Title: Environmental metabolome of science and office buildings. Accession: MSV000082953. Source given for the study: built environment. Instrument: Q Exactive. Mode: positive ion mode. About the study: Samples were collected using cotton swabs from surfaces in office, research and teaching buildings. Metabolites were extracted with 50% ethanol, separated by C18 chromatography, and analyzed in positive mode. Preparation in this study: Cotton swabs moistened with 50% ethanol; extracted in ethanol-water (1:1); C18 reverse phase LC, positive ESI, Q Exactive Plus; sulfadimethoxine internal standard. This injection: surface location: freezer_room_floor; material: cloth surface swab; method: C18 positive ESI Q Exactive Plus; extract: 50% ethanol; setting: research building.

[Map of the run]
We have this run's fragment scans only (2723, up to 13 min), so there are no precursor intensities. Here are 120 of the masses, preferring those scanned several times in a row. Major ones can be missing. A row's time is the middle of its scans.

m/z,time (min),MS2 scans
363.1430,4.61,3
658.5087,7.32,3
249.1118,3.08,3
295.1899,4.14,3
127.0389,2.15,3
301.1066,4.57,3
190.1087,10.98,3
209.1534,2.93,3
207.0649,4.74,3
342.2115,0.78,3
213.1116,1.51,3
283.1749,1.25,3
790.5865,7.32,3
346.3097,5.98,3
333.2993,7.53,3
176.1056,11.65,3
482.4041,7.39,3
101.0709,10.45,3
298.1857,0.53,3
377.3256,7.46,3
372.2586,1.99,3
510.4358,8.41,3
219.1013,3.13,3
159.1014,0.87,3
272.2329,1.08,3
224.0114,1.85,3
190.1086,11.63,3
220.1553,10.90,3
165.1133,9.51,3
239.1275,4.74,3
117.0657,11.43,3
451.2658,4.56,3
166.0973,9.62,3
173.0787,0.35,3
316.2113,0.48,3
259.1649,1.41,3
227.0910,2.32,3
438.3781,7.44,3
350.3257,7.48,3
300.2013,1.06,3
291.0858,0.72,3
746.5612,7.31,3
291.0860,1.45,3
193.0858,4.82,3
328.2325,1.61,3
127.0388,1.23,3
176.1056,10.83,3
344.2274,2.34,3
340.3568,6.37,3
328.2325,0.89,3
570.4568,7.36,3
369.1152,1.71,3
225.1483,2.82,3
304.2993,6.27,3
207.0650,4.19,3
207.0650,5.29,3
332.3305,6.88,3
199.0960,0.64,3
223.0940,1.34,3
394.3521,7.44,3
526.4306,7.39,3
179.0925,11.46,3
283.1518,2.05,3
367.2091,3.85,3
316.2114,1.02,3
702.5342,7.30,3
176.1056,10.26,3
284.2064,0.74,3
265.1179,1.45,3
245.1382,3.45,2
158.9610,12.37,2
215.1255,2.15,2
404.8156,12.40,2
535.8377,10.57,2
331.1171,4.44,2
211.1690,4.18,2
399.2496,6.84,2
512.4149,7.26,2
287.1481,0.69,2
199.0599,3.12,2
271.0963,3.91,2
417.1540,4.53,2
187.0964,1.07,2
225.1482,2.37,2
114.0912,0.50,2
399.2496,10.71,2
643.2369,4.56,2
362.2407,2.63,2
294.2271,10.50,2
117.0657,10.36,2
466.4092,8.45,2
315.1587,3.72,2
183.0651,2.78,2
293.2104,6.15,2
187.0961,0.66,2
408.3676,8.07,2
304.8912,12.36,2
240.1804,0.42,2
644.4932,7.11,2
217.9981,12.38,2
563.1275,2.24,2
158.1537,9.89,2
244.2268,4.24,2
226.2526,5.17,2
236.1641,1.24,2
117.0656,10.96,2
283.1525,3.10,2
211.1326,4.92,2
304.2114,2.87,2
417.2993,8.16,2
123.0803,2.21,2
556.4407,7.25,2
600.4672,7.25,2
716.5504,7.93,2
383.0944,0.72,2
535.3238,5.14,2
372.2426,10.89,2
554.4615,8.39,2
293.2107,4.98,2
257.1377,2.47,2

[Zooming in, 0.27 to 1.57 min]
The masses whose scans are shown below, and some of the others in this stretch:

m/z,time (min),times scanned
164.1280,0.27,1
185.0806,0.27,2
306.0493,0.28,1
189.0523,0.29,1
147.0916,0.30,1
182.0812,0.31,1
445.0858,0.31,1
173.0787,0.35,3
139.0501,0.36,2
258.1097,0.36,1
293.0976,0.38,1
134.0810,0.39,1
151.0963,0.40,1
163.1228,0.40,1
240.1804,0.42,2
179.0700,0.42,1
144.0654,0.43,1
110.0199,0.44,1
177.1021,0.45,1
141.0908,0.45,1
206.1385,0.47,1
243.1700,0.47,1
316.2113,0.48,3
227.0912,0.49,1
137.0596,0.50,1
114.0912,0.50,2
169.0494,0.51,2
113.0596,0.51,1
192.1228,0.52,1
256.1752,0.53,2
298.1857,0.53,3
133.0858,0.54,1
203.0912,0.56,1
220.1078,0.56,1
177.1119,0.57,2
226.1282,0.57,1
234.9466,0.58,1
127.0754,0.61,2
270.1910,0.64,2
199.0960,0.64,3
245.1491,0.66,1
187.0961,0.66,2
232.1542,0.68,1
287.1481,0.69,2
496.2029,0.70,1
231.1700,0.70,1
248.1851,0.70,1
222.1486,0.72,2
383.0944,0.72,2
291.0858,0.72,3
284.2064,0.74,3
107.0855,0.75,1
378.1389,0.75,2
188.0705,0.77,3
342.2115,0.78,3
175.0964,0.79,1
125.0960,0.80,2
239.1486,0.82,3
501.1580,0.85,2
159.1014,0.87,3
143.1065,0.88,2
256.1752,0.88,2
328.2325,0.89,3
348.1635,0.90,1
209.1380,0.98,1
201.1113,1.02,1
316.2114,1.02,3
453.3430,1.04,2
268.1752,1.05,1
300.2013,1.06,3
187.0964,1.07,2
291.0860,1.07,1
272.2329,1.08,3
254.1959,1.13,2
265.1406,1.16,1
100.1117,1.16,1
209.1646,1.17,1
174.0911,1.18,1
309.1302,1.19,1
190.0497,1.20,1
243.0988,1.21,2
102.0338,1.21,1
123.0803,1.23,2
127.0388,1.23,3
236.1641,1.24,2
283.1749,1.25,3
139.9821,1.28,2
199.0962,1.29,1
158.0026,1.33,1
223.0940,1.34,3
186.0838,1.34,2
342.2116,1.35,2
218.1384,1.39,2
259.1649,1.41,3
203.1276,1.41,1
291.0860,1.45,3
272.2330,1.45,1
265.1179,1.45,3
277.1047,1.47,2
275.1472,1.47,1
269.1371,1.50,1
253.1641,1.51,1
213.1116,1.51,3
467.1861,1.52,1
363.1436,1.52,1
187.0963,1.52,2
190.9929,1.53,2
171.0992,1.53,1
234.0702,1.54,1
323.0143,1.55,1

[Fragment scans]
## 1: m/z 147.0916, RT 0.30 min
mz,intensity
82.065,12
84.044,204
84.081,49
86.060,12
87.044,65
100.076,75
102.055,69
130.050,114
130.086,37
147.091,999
No confident formula. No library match.

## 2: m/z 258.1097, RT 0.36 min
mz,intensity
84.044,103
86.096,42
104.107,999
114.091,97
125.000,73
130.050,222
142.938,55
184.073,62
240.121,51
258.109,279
Ion formula C8H21NO6P+; adduct and structure open. Estimated probability 0.99.
Assigned peaks: 84.044 C4H6NO+; 86.096 C5H12N+; 104.107 C5H14NO+; 114.091 C6H12NO+; 125.000 C2H6O4P+; 130.050 C5H8NO3+; 184.073 C5H15NO4P+ (loss of C3H6O2); 258.109 precursor

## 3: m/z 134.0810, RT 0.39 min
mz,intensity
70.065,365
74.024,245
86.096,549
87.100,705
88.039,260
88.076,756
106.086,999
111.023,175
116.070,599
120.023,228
C5H12NO3+; most likely C5H11NO3 as [M+H]+. No structure assigned. Estimated probability 0.90.
Assigned peaks: 70.065 C4H8N+ (loss of CH2O2 + H2O); 74.024 C2H4NO2+ (loss of C3H8O); 88.039 C3H6NO2+ (loss of C2H6O); 88.076 C4H10NO+ (loss of CH2O2); 106.086 C4H12NO2+ (loss of CO); 116.070 C5H10NO2+ (loss of H2O)
Candidates for C5H11NO3 [M+H]+, with the chance of each: N,N-Bis(2-hydroxyethyl)formamide, O=CN(CCO)CCO 0.20; none of these 0.80

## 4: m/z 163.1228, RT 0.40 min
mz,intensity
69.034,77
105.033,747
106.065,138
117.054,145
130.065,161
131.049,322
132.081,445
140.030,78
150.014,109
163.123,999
C10H15N2+; most likely C10H14N2 as [M+H]+. No structure assigned.

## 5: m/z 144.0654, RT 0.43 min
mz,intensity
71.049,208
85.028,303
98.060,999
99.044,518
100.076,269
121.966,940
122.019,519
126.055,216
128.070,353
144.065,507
Ion formula C6H10NO3+; adduct and structure open. Estimated probability 0.99.
Assigned peaks: 71.049 C4H7O+ (loss of C2H3NO2); 85.028 C4H5O2+ (loss of C2H5NO); 98.060 C5H8NO+ (loss of CH2O2); 99.044 C5H7O2+ (loss of CH3NO); 100.076 C5H10NO+ (loss of CO2); 126.055 C6H8NO2+ (loss of H2O); 144.065 precursor

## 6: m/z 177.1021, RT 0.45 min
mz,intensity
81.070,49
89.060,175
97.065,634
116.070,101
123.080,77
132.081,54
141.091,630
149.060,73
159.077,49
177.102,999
C10H13N2O+; most likely C10H12N2O as [M+H]+. No structure assigned.

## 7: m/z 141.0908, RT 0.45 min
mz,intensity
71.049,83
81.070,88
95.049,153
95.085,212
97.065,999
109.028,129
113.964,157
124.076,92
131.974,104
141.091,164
Ion formula C8H13O2+; adduct and structure open. Possibly formed in the source. Estimated probability 0.99.
Assigned peaks: 71.049 C4H7O+ (loss of C4H6O); 81.070 C6H9+ (loss of C2H4O2); 95.049 C6H7O+ (loss of C2H6O); 95.085 C7H11+ (loss of CH2O2); 97.065 C6H9O+ (loss of C2H4O); 141.091 precursor

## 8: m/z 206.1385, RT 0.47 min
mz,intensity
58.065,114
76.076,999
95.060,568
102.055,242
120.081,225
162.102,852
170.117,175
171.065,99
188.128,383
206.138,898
Ion formula C9H20NO4+; adduct and structure open. Estimated probability 1.00. Class: Fatty Acyls.
Assigned peaks: 58.065 C3H8N+; 76.076 C3H10NO+; 102.055 C4H8NO2+; 120.081 C8H10N+; 170.117 C9H16NO2+ (loss of 2 H2O); 188.128 C9H18NO3+ (loss of H2O); 206.138 precursor

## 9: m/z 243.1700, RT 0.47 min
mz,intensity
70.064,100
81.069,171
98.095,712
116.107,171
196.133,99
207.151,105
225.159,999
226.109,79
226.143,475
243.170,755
Ion formula C12H23N2O3+; adduct and structure open. This ion alone may not settle the call. Estimated probability 0.97.
Assigned peaks: 70.064 C4H8N+; 116.107 C6H14NO+; 196.133 C11H18NO2+ (loss of CH5NO); 225.159 C12H21N2O2+ (loss of H2O); 226.143 C12H20NO3+ (loss of NH3); 243.170 precursor

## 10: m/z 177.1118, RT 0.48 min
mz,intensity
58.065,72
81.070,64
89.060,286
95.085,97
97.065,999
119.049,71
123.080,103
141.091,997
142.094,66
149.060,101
C8H17O4+; most likely C8H16O4 as [M+H]+. No structure assigned. Estimated probability 0.92.
Assigned peaks: 81.070 C6H9+; 89.060 C4H9O2+ (loss of C4H8O2); 95.085 C7H11+; 97.065 C6H9O+; 123.080 C8H11O+ (loss of 3 H2O); 141.091 C8H13O2+ (loss of 2 H2O)
Candidates for C8H16O4 [M+H]+, with the chance of each: CC(O)C1(O)CCC(O)OC1C (in silico) 0.18; 2,3-Dihydropyrenophorolic acid, CC(O)CCC(O)CCC(=O)O 0.04; none of these 0.78

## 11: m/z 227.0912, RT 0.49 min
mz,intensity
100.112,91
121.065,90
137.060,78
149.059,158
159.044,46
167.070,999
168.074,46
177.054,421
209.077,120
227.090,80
C11H15O5+; most likely C11H14O5 as [M+H]+. No structure assigned. Estimated probability 0.98.
Assigned peaks: 121.065 C8H9O+; 137.060 C8H9O2+ (loss of C3H6O3); 149.059 C9H9O2+ (loss of C2H6O3); 159.044 C10H7O2+; 167.070 C9H11O3+ (loss of C2H4O2); 177.054 C10H9O3+; 227.090 precursor

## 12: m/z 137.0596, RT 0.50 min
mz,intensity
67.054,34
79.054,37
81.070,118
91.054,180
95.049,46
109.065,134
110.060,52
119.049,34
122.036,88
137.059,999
Ion formula C8H9O2+; adduct and structure open. Estimated probability 1.00.
Assigned peaks: 67.054 C5H7+ (loss of C3H2O2); 79.054 C6H7+ (loss of C2H2O2); 81.070 C6H9+ (loss of C2O2); 91.054 C7H7+ (loss of CH2O2); 95.049 C6H7O+ (loss of C2H2O); 109.065 C7H9O+ (loss of CO); 119.049 C8H7O+ (loss of H2O); 122.036 C7H6O2+•; 137.059 precursor

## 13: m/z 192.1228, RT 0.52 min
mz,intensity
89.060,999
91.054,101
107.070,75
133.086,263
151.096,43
Ion formula C8H18NO4+; adduct and structure open. Estimated probability 0.98.
Assigned peaks: 89.060 C4H9O2+; 91.054 C7H7+; 107.070 C4H11O3+ (loss of C4H7NO); 133.086 C6H13O3+ (loss of C2H5NO); 151.096 C6H15O4+ (loss of C2H3N)

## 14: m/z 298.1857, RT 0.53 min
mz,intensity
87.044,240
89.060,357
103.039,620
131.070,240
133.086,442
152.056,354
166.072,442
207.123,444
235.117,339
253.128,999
C12H28NO7+; most likely C12H24O7 as [M+NH4]+. No structure assigned. Estimated probability 0.94.
Assigned peaks: 87.044 C4H7O2+; 89.060 C4H9O2+; 103.039 C4H7O3+; 131.070 C6H11O3+; 133.086 C6H13O3+; 207.123 C9H19O5+ (loss of C3H9NO2); 235.117 C10H19O6+; 253.128 C10H21O7+ (loss of C2H7N)
Candidates for C12H24O7 [M+NH4]+, with the chance of each: CCOC(=O)COCCOCCOCCOCCO 0.48; none of these 0.52

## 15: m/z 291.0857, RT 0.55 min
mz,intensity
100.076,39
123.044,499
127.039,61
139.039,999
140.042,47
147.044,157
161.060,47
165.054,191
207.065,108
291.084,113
epicatechin, C15H14O6, [M+H]+, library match (level 2). SMILES Oc1cc(O)c2c(c1)OC(c1ccc(O)c(O)c1)C(O)C2 The spectrum does not separate it from 3`,4,4`,5,7-Pentahydroxyflavan (Oc1cc(O)c2c(c1)OC(c1ccc(O)c(O)c1)CC2O).
Assigned peaks: 123.044 C7H7O2+; 127.039 C6H7O3+; 139.039 C7H7O3+; 147.044 C9H7O2+; 161.060 C10H9O2+; 165.054 C9H9O3+; 207.065 C11H11O4+ (loss of C4H4O2); 291.084 precursor

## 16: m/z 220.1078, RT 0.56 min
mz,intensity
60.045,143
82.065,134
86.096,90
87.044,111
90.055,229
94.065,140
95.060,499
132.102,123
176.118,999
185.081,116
C11H14N3O2+; most likely C11H13N3O2 as [M+H]+. No structure assigned. Estimated probability 0.90.
Assigned peaks: 60.045 C2H6NO+; 82.065 C5H8N+; 87.044 C4H7O2+; 90.055 C3H8NO2+; 94.065 C6H8N+; 95.060 C5H7N2+; 176.118 C10H14N3+ (loss of CO2)

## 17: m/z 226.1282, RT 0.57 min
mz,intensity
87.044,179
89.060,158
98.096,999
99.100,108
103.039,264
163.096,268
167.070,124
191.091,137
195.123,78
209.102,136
Ion formula C8H20NO6+; adduct and structure open. Estimated probability 0.98.
Assigned peaks: 87.044 C4H7O2+; 89.060 C4H9O2+; 103.039 C4H7O3+; 163.096 C7H15O4+ (loss of CH5NO2); 191.091 C8H15O5+ (loss of H2O + NH3); 209.102 C8H17O6+ (loss of NH3)

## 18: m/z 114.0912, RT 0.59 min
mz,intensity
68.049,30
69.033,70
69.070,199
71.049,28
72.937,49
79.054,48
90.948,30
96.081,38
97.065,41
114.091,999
Ion formula C6H12NO+; adduct and structure open. Estimated probability 1.00.
Assigned peaks: 68.049 C4H6N+ (loss of C2H6O); 69.033 C4H5O+ (loss of C2H7N); 69.070 C5H9+ (loss of CH3NO); 71.049 C4H7O+ (loss of C2H5N); 79.054 C6H7+ (loss of H2O + NH3); 96.081 C6H10N+ (loss of H2O); 97.065 C6H9O+ (loss of NH3); 114.091 precursor

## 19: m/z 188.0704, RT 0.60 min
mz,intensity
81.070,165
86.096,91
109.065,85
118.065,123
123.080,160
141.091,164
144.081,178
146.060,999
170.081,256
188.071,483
Ion formula C11H10NO2+; adduct and structure open. Estimated probability 0.99.
Assigned peaks: 118.065 C8H8N+ (loss of C3H2O2); 144.081 C10H10N+ (loss of CO2); 146.060 C9H8NO+ (loss of C2H2O); 188.071 precursor

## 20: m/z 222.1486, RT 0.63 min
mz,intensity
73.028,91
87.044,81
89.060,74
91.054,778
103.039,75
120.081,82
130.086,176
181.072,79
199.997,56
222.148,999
Ion formula C13H20NO2+; adduct and structure open. Possibly formed in the source. Estimated probability 1.00.
Assigned peaks: 73.028 C3H5O2+; 87.044 C4H7O2+; 91.054 C7H7+; 120.081 C8H10N+; 130.086 C6H12NO2+ (loss of C7H8); 222.148 precursor

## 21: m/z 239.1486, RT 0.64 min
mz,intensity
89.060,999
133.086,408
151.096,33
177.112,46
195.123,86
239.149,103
Ion formula C10H23O6+; adduct and structure open. Estimated probability 1.00. Class: Organooxygen compounds.
Assigned peaks: 89.060 C4H9O2+; 133.086 C6H13O3+; 177.112 C8H17O4+ (loss of C2H6O2); 195.123 C8H19O5+ (loss of C2H4O); 239.149 precursor

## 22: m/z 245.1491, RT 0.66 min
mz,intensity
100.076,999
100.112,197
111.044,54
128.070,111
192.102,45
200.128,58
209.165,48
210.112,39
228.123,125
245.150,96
C11H21N2O4+; most likely C11H20N2O4 as [M+H]+. No structure assigned. Estimated probability 0.75.
Assigned peaks: 100.076 C5H10NO+; 100.112 C6H14N+; 111.044 C6H7O2+; 128.070 C6H10NO2+; 192.102 C11H14NO2+ (loss of 2 H2O + NH3); 200.128 C10H18NO3+ (loss of CH3NO); 228.123 C11H18NO4+ (loss of NH3); 245.150 precursor

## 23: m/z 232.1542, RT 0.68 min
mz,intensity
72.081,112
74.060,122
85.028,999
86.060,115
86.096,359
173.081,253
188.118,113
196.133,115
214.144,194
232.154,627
acylcarnitine; CAR 4:0; C11H21NO4; [M+H]+. Branching and the place of the chain on the backbone are not determined.
Assigned peaks: 72.081 C4H10N+; 74.060 C3H8NO+; 85.028 C4H5O2+; 86.060 C4H8NO+; 86.096 C5H12N+; 173.081 C8H13O4+ (loss of C3H9N); 196.133 C11H18NO2+ (loss of 2 H2O); 214.144 C11H20NO3+ (loss of H2O); 232.154 precursor

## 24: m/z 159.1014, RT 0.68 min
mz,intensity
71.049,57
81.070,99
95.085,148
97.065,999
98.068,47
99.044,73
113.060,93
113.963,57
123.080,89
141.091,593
C8H15O3+; most likely C8H14O3 as [M+H]+. No structure assigned. Estimated probability 0.92.
Assigned peaks: 71.049 C4H7O+ (loss of C4H8O2); 81.070 C6H9+ (loss of C2H6O3); 95.085 C7H11+ (loss of CH2O2 + H2O); 97.065 C6H9O+ (loss of C2H6O2); 99.044 C5H7O2+ (loss of C3H8O); 113.060 C6H9O2+ (loss of C2H6O); 123.080 C8H11O+ (loss of 2 H2O); 141.091 C8H13O2+ (loss of H2O)

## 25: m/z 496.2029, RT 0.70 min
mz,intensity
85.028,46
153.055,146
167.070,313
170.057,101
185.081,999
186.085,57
C20H30O13, seen as [M+NH4]+. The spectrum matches 2-[(3,4,5-trihydroxyoxan-2-yl)oxymethyl]-6-(3,4,5-trimethoxyphenoxy)oxane-3,4,5-triol, COc1cc(OC2OC(COC3OCC(O)C(O)C3O)C(O)C(O)C2O)cc(OC)c1OC (MSI level 2). A positional isomer or stereoisomer could give the same spectrum. Class: Organooxygen compounds.
Assigned peaks: 85.028 C4H5O2+; 153.055 C8H9O3+; 167.070 C9H11O3+; 170.057 C8H10O4+•; 185.081 C9H13O4+

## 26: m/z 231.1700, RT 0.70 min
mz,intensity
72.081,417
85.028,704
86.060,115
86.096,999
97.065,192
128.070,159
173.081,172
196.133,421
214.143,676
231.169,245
Best ion formula, uncertain: C11H23N2O3+. Estimated probability 0.81.
Assigned peaks: 72.081 C4H10N+; 85.028 C4H5O2+; 86.060 C4H8NO+; 86.096 C5H12N+; 97.065 C6H9O+; 128.070 C6H10NO2+; 196.133 C11H18NO2+ (loss of H2O + NH3); 214.143 C11H20NO3+ (loss of NH3); 231.169 precursor

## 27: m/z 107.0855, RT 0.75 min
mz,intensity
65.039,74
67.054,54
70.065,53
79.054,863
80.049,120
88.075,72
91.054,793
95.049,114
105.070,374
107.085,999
Ion formula C8H11+; adduct and structure open. Possibly formed in the source. Estimated probability 1.00.
Assigned peaks: 65.039 C5H5+ (loss of C3H6); 67.054 C5H7+ (loss of C3H4); 79.054 C6H7+ (loss of C2H4); 91.054 C7H7+ (loss of CH4); 107.085 precursor

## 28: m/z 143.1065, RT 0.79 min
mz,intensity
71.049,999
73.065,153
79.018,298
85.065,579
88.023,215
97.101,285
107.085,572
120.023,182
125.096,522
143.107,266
C8H15O2+; most likely C8H14O2 as [M+H]+. No structure assigned. Estimated probability 0.87.
Assigned peaks: 71.049 C4H7O+ (loss of C4H8O); 73.065 C4H9O+ (loss of C4H6O); 85.065 C5H9O+ (loss of C3H6O); 97.101 C7H13+ (loss of CH2O2); 107.085 C8H11+ (loss of 2 H2O); 125.096 C8H13O+ (loss of H2O); 143.107 precursor

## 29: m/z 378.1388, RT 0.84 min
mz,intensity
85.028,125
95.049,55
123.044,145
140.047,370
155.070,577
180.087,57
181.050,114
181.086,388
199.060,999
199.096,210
[M+NH4]+ of C15H20O10: Glucosyringic acid, COc1cc(C(=O)O)cc(OC)c1OC1OC(CO)C(O)C(O)C1O, or an isomer much like it. Estimated probability 0.94. Class: Tannins.
Assigned peaks: 85.028 C4H5O2+; 95.049 C6H7O+; 123.044 C7H7O2+; 140.047 C7H8O3+•; 155.070 C8H11O3+; 180.087 C6H14NO5+; 181.050 C9H9O4+; 181.086 C10H13O3+; 199.060 C9H11O5+; 199.096 C10H15O4+
Candidates for C15H20O10 [M+NH4]+, with the chance of each: Glucosyringic acid, COc1cc(C(=O)O)cc(OC)c1OC1OC(CO)C(O)C(O)C1O 0.35; Benzoic acid + 1O, 2MeO, O-Hex, COc1cc(C(=O)OC2OC(CO)C(O)C(O)C2O)cc(OC)c1O 0.18; none of these 0.47

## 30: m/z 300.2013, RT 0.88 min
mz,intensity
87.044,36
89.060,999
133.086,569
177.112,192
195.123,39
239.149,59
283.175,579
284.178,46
[M+NH4]+ of C12H26O7: Hexaethylene glycol, OCCOCCOCCOCCOCCOCCO. Estimated probability 0.95. Class: Organooxygen compounds.
Assigned peaks: 89.060 C4H9O2+; 133.086 C6H13O3+; 239.149 C10H23O6+ (loss of C2H7NO); 283.175 C12H27O7+ (loss of NH3)
Candidates for C12H26O7 [M+NH4]+, with the chance of each: Hexaethylene glycol, OCCOCCOCCOCCOCCOCCO 0.95; none of these 0.05

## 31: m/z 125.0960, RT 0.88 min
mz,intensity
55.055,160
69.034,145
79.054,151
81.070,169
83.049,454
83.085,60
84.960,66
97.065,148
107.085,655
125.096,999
Ion formula C8H13O+; adduct and structure open. Possibly formed in the source. Estimated probability 1.00.
Assigned peaks: 55.055 C4H7+ (loss of C4H6O); 69.034 C4H5O+ (loss of C4H8); 79.054 C6H7+ (loss of C2H6O); 81.070 C6H9+ (loss of C2H4O); 83.049 C5H7O+ (loss of C3H6); 83.085 C6H11+ (loss of C2H2O); 97.065 C6H9O+ (loss of C2H4); 107.085 C8H11+ (loss of H2O); 125.096 precursor

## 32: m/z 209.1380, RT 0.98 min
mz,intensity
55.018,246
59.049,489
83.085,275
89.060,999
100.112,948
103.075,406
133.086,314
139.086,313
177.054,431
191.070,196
C9H21O5+; most likely C9H20O5 as [M+H]+. No structure assigned. Estimated probability 0.97.
Assigned peaks: 55.018 C3H3O+; 59.049 C3H7O+; 83.085 C6H11+; 89.060 C4H9O2+; 103.075 C5H11O2+; 133.086 C6H13O3+ (loss of C3H8O2)
Candidates for C9H20O5 [M+H]+, with the chance of each: COCCOCCOCCOCCO 0.17; 3-[2-[2-(2-hydroxyethoxy)ethoxy]ethoxy]propan-1-ol, OCCCOCCOCCOCCO (in silico) 0.04; none of these 0.79

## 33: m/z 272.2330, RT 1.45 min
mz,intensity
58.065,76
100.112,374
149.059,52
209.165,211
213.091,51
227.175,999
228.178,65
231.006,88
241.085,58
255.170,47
Best ion formula, uncertain: C14H30N3O2+. A better scan would help confirm this. Estimated probability 0.72.
Assigned peaks: 58.065 C3H8N+; 100.112 C6H14N+; 149.059 C9H9O2+; 209.165 C12H21N2O+; 227.175 C12H23N2O2+ (loss of C2H7N)

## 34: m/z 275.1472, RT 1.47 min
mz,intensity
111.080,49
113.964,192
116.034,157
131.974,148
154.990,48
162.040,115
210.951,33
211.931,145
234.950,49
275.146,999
Small ions: 111.080 C7H11O+. No confident formula. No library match.

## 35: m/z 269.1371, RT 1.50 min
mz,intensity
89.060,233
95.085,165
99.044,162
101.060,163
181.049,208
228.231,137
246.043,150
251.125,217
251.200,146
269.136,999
Small ions: 101.060 C5H9O2+, 99.044 C5H7O2+, 95.085 C7H11+, 89.060 C4H9O2+. Possible markers: 89.060 (polyethylene glycol unit). No confident formula. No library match.

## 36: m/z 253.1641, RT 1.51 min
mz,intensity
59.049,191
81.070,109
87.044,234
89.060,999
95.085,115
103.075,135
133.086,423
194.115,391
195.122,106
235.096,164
C11H25O6+; most likely C11H24O6 as [M+H]+. No structure assigned. Estimated probability 0.97. Class: Organooxygen compounds.
Assigned peaks: 59.049 C3H7O+; 81.070 C6H9+; 87.044 C4H7O2+; 89.060 C4H9O2+; 95.085 C7H11+; 103.075 C5H11O2+; 133.086 C6H13O3+; 195.122 C8H19O5+ (loss of C3H6O)

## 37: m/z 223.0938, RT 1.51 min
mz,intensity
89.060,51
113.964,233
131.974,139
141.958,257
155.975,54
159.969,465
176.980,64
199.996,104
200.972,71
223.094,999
Best ion formula, uncertain: C10H16NaO4+. This ion alone may not settle the call. Some main peaks are unassigned, so the spectrum may be mixed.

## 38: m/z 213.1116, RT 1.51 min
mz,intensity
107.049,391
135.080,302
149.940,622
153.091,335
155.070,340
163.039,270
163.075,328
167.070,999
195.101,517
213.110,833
Losses from the precursor: H2O to 195.101, C2H6O to 167.070, C2H4O2 to 153.091. Small ions: 167.070 C9H11O3+, 155.070 C8H11O3+, 153.091 C9H13O2+, 135.080 C9H11O+, 107.049 C7H7O+. No confident formula. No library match.

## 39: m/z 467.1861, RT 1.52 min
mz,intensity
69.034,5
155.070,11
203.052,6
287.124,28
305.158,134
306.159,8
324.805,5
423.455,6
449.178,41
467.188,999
Losses from the precursor: C6H12O6 to 287.124. Small ions: 155.070 C8H11O3+. No confident formula. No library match.

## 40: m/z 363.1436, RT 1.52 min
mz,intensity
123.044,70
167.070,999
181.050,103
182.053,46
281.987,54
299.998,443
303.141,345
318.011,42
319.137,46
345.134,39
C19H23O7+; most likely C19H22O7 as [M+H]+. No structure assigned. A better scan would help confirm this. Estimated probability 0.89.
Assigned peaks: 123.044 C7H7O2+; 167.070 C9H11O3+; 181.050 C9H9O4+

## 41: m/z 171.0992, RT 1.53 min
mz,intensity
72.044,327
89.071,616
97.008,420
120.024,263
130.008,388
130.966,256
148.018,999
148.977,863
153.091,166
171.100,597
No confident formula. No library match.

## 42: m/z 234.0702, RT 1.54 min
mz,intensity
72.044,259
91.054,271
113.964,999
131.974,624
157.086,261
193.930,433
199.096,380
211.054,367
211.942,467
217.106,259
Small ions: 91.054 C7H7+, 72.044 C3H6NO+. Possible markers: 91.054 (benzyl or tropylium). No confident formula. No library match.

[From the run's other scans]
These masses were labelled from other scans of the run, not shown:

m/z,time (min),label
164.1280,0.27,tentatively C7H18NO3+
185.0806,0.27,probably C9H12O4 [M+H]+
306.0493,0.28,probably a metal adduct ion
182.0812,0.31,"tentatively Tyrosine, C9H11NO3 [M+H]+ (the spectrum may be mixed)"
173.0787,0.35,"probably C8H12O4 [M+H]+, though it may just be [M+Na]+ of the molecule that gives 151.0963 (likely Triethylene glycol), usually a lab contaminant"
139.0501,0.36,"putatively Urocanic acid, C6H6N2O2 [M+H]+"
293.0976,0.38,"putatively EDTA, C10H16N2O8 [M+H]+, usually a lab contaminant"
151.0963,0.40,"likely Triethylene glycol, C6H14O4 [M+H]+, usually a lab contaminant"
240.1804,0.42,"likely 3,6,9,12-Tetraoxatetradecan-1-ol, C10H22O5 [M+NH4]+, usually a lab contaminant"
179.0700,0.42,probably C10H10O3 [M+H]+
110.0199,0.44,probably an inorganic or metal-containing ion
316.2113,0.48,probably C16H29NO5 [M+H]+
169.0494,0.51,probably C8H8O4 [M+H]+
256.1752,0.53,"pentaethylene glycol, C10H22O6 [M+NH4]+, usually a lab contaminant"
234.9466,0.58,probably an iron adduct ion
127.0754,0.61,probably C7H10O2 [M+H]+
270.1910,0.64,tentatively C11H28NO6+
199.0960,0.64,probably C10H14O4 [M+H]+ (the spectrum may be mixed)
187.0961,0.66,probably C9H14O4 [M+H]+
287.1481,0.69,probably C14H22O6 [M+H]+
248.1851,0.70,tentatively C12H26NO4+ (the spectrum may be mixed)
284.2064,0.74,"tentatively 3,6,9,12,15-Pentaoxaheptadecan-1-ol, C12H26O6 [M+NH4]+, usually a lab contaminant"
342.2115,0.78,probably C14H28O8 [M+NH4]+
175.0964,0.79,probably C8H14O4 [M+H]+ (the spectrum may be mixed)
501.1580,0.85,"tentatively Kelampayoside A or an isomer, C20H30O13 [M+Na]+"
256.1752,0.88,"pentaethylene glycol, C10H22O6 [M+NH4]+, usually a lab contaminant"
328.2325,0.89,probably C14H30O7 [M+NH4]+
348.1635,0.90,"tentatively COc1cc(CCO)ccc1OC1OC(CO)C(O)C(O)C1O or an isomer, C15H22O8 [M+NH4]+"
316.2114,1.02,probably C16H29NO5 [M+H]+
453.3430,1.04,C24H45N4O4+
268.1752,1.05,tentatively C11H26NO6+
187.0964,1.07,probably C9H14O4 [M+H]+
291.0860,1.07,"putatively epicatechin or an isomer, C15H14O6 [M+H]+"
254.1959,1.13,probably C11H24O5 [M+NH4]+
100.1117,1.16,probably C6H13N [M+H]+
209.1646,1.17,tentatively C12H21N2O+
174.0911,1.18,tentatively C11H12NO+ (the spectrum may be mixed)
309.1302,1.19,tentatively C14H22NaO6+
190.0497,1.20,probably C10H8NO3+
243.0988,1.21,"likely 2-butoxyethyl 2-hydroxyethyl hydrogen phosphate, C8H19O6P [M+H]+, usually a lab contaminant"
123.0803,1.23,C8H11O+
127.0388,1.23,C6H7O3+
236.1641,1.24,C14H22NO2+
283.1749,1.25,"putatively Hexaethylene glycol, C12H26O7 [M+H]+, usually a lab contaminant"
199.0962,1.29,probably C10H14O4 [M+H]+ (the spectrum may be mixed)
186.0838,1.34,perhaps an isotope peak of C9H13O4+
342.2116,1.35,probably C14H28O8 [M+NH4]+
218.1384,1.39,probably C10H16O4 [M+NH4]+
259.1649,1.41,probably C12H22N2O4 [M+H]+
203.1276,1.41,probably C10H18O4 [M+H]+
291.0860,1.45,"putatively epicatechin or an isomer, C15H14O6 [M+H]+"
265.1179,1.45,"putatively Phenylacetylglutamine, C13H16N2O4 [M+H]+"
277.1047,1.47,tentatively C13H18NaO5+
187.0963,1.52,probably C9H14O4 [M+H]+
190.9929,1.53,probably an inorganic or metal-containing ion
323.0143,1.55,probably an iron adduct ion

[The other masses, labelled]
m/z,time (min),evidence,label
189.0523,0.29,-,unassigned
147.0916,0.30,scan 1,unassigned
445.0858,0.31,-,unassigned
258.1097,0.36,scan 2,C8H21NO6P+
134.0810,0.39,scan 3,probably C5H11NO3 [M+H]+
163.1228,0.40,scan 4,probably C10H14N2 [M+H]+
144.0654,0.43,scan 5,C6H10NO3+
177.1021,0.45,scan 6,probably C10H12N2O [M+H]+
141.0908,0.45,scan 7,C8H13O2+
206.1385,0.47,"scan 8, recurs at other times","C9H20NO4+ (perhaps background, or a peak's tail)"
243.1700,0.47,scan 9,probably C12H23N2O3+
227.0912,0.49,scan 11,probably C11H14O5 [M+H]+
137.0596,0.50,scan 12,C8H9O2+
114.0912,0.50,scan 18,C6H12NO+
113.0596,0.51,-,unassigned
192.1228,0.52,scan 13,C8H18NO4+
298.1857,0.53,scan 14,probably C12H24O7 [M+NH4]+
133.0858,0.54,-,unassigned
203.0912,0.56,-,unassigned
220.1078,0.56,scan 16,probably C11H13N3O2 [M+H]+
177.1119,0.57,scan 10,probably C8H16O4 [M+H]+
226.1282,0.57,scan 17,C8H20NO6+
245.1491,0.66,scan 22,probably C11H20N2O4 [M+H]+
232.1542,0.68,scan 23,"CAR 4:0, C11H21NO4 [M+H]+"
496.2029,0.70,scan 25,"putatively 2-[(3,4,5-trihydroxyoxan-2-yl)oxymethyl]-6-(3,4,5-trimethoxyphenoxy)oxane-3,4,5-triol or an isomer, C20H30O13 [M+NH4]+"
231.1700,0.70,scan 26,tentatively C11H23N2O3+
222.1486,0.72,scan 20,C13H20NO2+
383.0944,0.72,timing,probably [M+Na]+ of the molecule that gives 378.1389 (Glucosyringic acid or an isomer)
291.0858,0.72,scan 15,"putatively epicatechin or an isomer, C15H14O6 [M+H]+"
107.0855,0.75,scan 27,C8H11+
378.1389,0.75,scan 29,"Glucosyringic acid or an isomer, C15H20O10 [M+NH4]+"
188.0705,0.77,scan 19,C11H10NO2+
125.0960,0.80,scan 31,C8H13O+
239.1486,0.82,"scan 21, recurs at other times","C10H23O6+ (perhaps background, or a peak's tail)"
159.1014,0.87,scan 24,probably C8H14O3 [M+H]+
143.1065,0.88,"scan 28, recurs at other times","probably C8H14O2 [M+H]+ (perhaps background, or a peak's tail)"
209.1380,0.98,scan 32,probably C9H20O5 [M+H]+
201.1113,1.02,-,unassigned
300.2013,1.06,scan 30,"Hexaethylene glycol, C12H26O7 [M+NH4]+, usually a lab contaminant"
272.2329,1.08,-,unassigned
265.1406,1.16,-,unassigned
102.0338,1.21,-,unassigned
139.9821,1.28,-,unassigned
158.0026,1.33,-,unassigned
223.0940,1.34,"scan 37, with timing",probably [M+Na]+ of the molecule that gives 218.1384 (C10H16O4)
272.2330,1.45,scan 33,tentatively C14H30N3O2+
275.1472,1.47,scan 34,unassigned
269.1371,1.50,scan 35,unassigned
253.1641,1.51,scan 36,probably C11H24O6 [M+H]+
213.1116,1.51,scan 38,unassigned
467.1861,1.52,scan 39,unassigned
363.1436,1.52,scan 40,probably C19H22O7 [M+H]+
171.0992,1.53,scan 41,unassigned
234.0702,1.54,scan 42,unassigned

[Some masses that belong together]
- At 0.75 min, 2 masses probably come from one molecule, Glucosyringic acid or an isomer (C15H20O10): 378.1389 [M+NH4]+ and 383.0944 [M+Na]+.
- At 1.39 min, 2 masses probably come from one molecule, C10H16O4: 218.1384 [M+NH4]+ and 223.0940 [M+Na]+.